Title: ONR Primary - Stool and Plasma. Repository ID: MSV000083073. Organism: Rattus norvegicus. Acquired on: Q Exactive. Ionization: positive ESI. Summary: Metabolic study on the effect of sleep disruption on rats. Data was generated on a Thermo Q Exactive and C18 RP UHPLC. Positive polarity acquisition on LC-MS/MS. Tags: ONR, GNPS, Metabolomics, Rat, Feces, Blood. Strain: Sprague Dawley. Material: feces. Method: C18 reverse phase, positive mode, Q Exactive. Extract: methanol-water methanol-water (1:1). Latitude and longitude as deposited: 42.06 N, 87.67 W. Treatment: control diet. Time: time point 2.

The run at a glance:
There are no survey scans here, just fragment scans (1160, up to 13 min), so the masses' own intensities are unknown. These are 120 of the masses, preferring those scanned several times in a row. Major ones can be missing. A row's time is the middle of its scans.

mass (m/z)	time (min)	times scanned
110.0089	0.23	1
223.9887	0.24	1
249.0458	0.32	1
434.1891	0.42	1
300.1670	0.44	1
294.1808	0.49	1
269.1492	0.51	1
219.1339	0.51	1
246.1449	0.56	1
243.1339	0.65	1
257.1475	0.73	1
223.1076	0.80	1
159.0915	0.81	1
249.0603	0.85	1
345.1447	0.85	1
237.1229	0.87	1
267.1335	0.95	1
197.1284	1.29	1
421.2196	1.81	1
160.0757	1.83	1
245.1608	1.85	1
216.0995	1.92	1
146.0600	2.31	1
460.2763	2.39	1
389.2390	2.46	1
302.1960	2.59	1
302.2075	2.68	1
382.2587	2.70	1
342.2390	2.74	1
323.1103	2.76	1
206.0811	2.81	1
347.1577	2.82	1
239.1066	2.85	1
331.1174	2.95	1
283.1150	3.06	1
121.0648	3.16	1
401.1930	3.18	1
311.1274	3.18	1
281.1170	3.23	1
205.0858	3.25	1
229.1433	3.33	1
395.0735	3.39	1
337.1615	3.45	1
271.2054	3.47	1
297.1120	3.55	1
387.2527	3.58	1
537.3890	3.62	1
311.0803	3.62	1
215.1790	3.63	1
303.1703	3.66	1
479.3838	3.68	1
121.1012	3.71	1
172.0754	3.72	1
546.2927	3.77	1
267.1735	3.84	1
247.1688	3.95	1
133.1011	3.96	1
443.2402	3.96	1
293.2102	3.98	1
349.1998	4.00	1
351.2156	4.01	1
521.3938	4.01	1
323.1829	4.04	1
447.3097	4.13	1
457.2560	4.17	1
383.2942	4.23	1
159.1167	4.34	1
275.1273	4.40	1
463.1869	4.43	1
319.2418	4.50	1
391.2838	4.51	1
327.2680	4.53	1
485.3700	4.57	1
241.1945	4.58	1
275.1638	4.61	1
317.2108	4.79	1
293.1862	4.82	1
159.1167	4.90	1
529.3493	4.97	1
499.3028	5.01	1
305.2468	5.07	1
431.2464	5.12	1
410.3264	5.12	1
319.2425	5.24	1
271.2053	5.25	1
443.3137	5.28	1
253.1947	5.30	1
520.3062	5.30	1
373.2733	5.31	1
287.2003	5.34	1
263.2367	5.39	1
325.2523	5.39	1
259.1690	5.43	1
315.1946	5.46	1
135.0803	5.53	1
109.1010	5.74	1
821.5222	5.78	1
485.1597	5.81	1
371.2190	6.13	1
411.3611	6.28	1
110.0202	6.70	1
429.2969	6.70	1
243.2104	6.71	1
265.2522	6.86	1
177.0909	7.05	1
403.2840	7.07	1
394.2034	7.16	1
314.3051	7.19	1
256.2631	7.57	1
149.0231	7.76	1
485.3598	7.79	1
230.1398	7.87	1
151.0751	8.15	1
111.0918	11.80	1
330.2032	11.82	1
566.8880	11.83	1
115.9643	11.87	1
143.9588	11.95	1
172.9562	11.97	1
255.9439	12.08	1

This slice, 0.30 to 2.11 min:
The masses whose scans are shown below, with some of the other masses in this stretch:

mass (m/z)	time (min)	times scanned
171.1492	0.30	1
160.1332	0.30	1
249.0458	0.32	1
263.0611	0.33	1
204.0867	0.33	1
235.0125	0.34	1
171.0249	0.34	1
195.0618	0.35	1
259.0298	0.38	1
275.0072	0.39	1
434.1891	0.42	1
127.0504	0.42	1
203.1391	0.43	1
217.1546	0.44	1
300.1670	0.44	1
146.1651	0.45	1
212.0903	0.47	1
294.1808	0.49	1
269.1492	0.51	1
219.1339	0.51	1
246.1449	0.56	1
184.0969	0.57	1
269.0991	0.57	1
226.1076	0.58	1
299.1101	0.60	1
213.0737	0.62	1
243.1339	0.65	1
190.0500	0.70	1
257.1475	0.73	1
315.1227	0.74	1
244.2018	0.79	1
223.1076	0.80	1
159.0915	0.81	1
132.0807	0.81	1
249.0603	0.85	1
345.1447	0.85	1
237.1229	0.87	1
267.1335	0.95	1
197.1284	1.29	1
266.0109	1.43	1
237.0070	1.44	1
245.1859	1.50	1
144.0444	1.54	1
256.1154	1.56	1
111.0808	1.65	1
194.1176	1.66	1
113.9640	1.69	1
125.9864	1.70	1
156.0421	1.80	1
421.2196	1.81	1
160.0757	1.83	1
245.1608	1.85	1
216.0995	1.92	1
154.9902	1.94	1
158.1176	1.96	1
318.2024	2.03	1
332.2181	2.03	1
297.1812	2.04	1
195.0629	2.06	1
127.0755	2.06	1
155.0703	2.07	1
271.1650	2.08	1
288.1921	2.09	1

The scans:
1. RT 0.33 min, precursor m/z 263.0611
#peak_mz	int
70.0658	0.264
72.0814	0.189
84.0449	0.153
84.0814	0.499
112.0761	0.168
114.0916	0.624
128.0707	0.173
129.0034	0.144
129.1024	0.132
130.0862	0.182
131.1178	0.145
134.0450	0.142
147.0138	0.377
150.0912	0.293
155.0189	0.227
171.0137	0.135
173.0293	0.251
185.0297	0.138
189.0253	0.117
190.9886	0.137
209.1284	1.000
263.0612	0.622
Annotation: Low-mass fragments fit 84.0449 C4H6NO+. Formula: undetermined. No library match.

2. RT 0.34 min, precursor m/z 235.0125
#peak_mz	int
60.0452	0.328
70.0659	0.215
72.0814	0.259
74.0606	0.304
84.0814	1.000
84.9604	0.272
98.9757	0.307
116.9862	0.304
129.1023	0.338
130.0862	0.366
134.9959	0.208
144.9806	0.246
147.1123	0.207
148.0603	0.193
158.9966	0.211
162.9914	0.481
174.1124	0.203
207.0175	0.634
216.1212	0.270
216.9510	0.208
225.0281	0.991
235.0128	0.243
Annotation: Reads as calcium adduct ion (CaC6H11O7+). Confidence 0.51.

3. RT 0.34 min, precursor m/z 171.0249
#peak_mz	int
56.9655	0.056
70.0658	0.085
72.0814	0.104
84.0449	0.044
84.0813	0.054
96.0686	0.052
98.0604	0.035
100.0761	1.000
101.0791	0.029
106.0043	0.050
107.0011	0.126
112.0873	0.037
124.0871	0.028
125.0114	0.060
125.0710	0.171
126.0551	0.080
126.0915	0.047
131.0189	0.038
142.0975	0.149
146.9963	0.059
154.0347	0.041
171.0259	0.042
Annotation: Formula: undetermined. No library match.

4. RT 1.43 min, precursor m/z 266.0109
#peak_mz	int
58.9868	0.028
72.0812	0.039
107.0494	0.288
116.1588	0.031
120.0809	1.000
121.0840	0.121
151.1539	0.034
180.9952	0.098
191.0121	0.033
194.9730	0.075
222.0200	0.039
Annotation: Low-mass fragments fit 107.0494 C7H7O+. Formula: undetermined. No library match.

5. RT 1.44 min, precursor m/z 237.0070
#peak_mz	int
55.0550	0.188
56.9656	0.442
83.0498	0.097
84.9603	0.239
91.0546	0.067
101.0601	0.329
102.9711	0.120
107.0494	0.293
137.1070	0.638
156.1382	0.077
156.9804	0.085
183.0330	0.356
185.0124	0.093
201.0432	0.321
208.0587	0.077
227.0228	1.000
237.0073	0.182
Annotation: Low-mass fragments fit 101.0601 C5H9O2+. Formula: undetermined. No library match.

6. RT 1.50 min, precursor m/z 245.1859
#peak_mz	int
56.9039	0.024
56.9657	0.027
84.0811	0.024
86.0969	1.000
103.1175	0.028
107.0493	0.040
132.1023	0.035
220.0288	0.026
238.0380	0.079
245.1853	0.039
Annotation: [M+H]+ of C12H24N2O3; a weak lead is Leucylleucine, CC(C)CC(N)C(=O)NC(CC(C)C)C(=O)O or something close to it. Confidence 0.53.
Peak assignments:
245.1853: C12H25N2O3+ (precursor)
107.0493: C7H7O+
86.0969: C5H12N+
Possible structures for C12H24N2O3 [M+H]+ (probability):
Leucylleucine, CC(C)CC(N)C(=O)NC(CC(C)C)C(=O)O 0.46
H-Leu-Ile-OH, CCC(C)C(NC(=O)C(N)CC(C)C)C(=O)O 0.10
2-[[(2S)-2-amino-4-methylpentanoyl]amino]hexanoic acid, CCCCC(NC(=O)C(N)CC(C)C)C(=O)O 0.06
H-Ile-Leu-OH, CCC(C)C(N)C(=O)NC(CC(C)C)C(=O)O 0.04
something else 0.34

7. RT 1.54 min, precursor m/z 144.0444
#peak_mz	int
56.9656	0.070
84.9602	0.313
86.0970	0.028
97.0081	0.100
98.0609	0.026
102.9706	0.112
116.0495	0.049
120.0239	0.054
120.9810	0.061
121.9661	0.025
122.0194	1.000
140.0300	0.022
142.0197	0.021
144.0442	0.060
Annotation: Tentative composition C9H6NO+. This scan alone may not settle the call. Some main peaks are unassigned, so the spectrum may be mixed.

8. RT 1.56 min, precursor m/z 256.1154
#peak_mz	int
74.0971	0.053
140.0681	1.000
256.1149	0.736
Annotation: Tentative composition C10H19NNaO5+. This scan alone may not settle the call. Confidence 0.80.
Peak assignments:
256.1149: C10H19NNaO5+ (precursor)
140.0681: C5H11NNaO2+
74.0971: C4H12N+

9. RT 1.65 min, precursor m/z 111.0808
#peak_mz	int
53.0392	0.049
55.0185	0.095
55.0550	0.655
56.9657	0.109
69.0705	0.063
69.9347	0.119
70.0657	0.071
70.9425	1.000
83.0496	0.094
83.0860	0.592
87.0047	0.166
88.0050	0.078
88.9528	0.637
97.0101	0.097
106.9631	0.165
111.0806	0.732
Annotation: Composition C7H11O+; not identified further.

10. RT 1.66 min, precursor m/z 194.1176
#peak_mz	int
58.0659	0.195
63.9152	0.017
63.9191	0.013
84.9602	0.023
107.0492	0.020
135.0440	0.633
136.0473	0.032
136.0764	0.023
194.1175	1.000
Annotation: Tentatively (4-carboxyphenyl)methyl-trimethylazanium, C[N+](C)(C)Cc1ccc(C(=O)O)cc1 (C11H16NO2, [M]+). Confidence 0.57.
Peak assignments:
194.1175: C11H16NO2+ (precursor)
135.0440: C8H7O2+ (C3H9N lost)
58.0659: C3H8N+
Possible structures for C11H16NO2 [M]+ (probability):
(4-carboxyphenyl)methyl-trimethylazanium, C[N+](C)(C)Cc1ccc(C(=O)O)cc1 0.57
(3-carboxyphenyl)methyl-trimethylazanium, C[N+](C)(C)Cc1cccc(C(=O)O)c1 0.06
something else 0.37

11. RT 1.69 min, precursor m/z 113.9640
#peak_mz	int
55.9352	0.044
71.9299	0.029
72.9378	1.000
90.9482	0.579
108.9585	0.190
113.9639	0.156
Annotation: Reads as iron adduct ion (FeC2H4NO+). Confidence 0.97.

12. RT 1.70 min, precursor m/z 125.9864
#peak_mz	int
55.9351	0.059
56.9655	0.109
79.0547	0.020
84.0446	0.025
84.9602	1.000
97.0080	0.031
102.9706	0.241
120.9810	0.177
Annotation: Reads as calcium adduct ion (CaC3H4NO2+). Confidence 0.65.

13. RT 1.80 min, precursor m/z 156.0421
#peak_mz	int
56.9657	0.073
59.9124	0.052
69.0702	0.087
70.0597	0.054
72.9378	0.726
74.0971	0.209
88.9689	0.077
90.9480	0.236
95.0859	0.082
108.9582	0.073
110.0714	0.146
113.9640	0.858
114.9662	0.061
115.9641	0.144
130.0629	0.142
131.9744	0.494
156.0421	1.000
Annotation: Formula: undetermined. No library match.

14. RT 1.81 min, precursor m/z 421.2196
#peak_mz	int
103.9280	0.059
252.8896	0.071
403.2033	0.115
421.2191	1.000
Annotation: Composition C21H34NaO7+; not identified further. This scan alone may not settle the call.

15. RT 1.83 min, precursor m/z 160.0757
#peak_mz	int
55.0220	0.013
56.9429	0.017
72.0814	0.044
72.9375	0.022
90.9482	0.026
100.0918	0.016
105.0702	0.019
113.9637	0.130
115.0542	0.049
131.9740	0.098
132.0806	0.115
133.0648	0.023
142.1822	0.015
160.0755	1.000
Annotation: Composition C10H10NO+; not identified further.

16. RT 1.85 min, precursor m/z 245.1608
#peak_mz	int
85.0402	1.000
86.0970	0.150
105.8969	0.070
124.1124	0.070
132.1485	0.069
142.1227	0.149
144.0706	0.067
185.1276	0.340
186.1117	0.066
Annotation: Tentative composition C10H21N4O3+. Confidence 0.62.
Peak assignments:
186.1117: C9H16NO3+ (CH5N3 lost)
185.1276: C9H17N2O2+ (CH4N2O lost)
142.1227: C8H16NO+
124.1124: C8H14N+
86.0970: C5H12N+
85.0402: C3H5N2O+

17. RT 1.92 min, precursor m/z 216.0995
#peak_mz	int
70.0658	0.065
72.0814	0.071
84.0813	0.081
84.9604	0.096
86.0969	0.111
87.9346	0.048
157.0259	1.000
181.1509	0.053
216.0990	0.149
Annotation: C11H15NNaO2+; most likely C11H15NO2 as [M+Na]+. No structure assigned. This scan alone may not settle the call. Confidence 0.73.
Peak assignments:
216.0990: C11H15NNaO2+ (precursor)
157.0259: C8H6NaO2+ (C3H9N lost)
86.0969: C5H12N+
84.0813: C5H10N+
72.0814: C4H10N+
70.0658: C4H8N+

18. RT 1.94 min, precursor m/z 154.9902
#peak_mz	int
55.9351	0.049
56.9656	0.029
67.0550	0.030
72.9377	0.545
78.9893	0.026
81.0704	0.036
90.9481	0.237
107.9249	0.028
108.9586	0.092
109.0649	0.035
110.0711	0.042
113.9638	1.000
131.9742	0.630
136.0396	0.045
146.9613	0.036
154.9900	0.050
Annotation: Reads as inorganic or metal-containing ion. Confidence 0.80.

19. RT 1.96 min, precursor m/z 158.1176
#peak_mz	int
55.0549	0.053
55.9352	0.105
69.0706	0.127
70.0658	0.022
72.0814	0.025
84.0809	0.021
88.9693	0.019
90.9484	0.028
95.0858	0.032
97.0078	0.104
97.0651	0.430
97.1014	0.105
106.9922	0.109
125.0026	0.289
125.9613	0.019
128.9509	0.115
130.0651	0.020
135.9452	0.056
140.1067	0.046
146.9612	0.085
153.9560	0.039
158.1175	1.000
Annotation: C8H16NO2+; most likely C8H15NO2 as [M+H]+. No structure assigned.

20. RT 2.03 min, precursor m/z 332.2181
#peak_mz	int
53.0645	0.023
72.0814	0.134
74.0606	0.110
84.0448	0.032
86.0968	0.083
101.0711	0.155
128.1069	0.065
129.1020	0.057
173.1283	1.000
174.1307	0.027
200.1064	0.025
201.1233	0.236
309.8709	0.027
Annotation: C15H30N3O5+; most likely C15H29N3O5 as [M+H]+. No structure assigned. Confidence 1.00.
Peak assignments:
201.1233: C9H17N2O3+
173.1283: C8H17N2O2+
129.1020: C6H13N2O+
128.1069: C7H14NO+
101.0711: C4H9N2O+
86.0968: C5H12N+
74.0606: C3H8NO+
72.0814: C4H10N+
Possible structures for C15H29N3O5 [M+H]+ (probability):
Thr-Val-Leu, CC(C)CC(NC(=O)C(NC(=O)C(N)C(C)O)C(C)C)C(=O)O 0.21
Thr-Val-Ile, CCC(C)C(NC(=O)C(NC(=O)C(N)C(C)O)C(C)C)C(=O)O 0.09
something else 0.70

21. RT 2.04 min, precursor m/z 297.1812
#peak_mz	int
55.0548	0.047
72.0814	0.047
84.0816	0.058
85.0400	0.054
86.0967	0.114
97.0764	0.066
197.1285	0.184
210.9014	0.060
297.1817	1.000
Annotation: Tentative composition C15H25N2O4+. This scan alone may not settle the call. Confidence 0.77.
Peak assignments:
297.1817: C15H25N2O4+ (precursor)
197.1285: C10H17N2O2+
97.0764: C5H9N2+
86.0967: C5H12N+
85.0400: C3H5N2O+
84.0816: C5H10N+
72.0814: C4H10N+
55.0548: C4H7+

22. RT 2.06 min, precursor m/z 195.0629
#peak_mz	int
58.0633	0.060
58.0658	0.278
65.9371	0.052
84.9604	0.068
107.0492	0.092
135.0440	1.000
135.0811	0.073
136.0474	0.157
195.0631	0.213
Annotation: Tentative composition C8H12NaO4+. This ion alone may not settle the call. Confidence 0.75.
Peak assignments:
195.0631: C8H12NaO4+ (precursor)
135.0440: C8H7O2+
107.0492: C7H7O+

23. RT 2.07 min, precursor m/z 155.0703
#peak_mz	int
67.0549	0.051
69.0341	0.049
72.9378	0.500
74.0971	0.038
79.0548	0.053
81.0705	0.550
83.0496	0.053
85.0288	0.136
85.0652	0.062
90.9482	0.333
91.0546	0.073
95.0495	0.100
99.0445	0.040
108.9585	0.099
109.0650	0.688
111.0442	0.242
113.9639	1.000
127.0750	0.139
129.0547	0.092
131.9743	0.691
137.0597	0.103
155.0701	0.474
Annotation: Composition C8H11O3+; not identified further. Some main peaks are unassigned, so the spectrum may be mixed.

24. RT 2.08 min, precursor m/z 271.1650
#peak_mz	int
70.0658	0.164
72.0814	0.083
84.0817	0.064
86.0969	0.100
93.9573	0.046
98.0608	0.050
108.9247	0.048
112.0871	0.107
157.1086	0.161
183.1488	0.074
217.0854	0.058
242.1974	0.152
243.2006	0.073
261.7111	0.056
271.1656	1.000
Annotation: Tentative composition C13H23N2O4+. This scan alone may not settle the call.

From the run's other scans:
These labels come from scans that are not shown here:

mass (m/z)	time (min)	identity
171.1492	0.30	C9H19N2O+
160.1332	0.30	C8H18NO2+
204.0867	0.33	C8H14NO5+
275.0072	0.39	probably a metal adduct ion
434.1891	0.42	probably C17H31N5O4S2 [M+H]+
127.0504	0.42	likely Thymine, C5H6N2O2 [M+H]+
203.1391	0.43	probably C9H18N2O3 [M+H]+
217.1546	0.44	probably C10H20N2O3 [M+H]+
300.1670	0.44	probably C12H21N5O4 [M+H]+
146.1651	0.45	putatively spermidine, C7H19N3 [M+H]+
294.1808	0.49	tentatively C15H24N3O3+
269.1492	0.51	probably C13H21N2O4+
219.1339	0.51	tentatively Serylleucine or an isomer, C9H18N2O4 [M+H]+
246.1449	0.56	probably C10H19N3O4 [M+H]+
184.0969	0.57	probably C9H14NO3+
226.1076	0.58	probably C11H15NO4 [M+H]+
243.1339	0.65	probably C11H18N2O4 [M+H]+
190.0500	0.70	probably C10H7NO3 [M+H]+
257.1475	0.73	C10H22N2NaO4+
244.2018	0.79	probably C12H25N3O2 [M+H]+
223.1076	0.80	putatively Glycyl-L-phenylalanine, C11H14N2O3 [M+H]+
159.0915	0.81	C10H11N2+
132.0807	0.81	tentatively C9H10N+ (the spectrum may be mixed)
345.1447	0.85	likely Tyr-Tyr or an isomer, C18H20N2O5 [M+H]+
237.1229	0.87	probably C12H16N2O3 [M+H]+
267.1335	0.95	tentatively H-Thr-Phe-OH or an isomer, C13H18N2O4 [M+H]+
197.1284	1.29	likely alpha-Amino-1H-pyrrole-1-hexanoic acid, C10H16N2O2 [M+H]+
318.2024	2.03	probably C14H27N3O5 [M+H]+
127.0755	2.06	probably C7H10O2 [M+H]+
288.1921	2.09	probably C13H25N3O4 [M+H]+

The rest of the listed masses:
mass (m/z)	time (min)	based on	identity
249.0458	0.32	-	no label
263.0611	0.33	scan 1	no label
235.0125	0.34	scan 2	probably a calcium adduct ion
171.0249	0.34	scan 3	no label
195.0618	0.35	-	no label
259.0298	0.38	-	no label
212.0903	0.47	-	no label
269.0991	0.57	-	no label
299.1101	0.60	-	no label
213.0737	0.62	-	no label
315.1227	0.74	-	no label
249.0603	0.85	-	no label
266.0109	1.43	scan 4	no label
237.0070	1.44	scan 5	no label
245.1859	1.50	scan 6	tentatively Leucylleucine or an isomer, C12H24N2O3 [M+H]+
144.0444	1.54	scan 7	tentatively C9H6NO+ (the spectrum may be mixed)
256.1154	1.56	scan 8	tentatively C10H19NNaO5+
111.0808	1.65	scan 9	probably C7H11O+
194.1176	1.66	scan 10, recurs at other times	tentatively (4-carboxyphenyl)methyl-trimethylazanium, C11H16NO2 [M]+, usually a lab contaminant (perhaps background, or a peak's tail)
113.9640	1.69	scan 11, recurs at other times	probably an iron adduct ion (perhaps background, or a peak's tail)
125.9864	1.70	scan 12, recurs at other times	probably a calcium adduct ion (perhaps background, or a peak's tail)
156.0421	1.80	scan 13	no label
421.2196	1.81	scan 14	probably C21H34NaO7+
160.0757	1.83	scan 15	probably C10H10NO+
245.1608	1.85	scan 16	tentatively C10H21N4O3+
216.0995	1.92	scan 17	probably C11H15NO2 [M+Na]+
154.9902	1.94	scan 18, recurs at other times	probably an inorganic or metal-containing ion (perhaps background, or a peak's tail)
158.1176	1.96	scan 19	probably C8H15NO2 [M+H]+
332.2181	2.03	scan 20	probably C15H29N3O5 [M+H]+
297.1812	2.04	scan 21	tentatively C15H25N2O4+
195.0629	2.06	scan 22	tentatively C8H12NaO4+
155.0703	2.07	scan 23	probably C8H11O3+ (the spectrum may be mixed)
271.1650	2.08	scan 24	tentatively C13H23N2O4+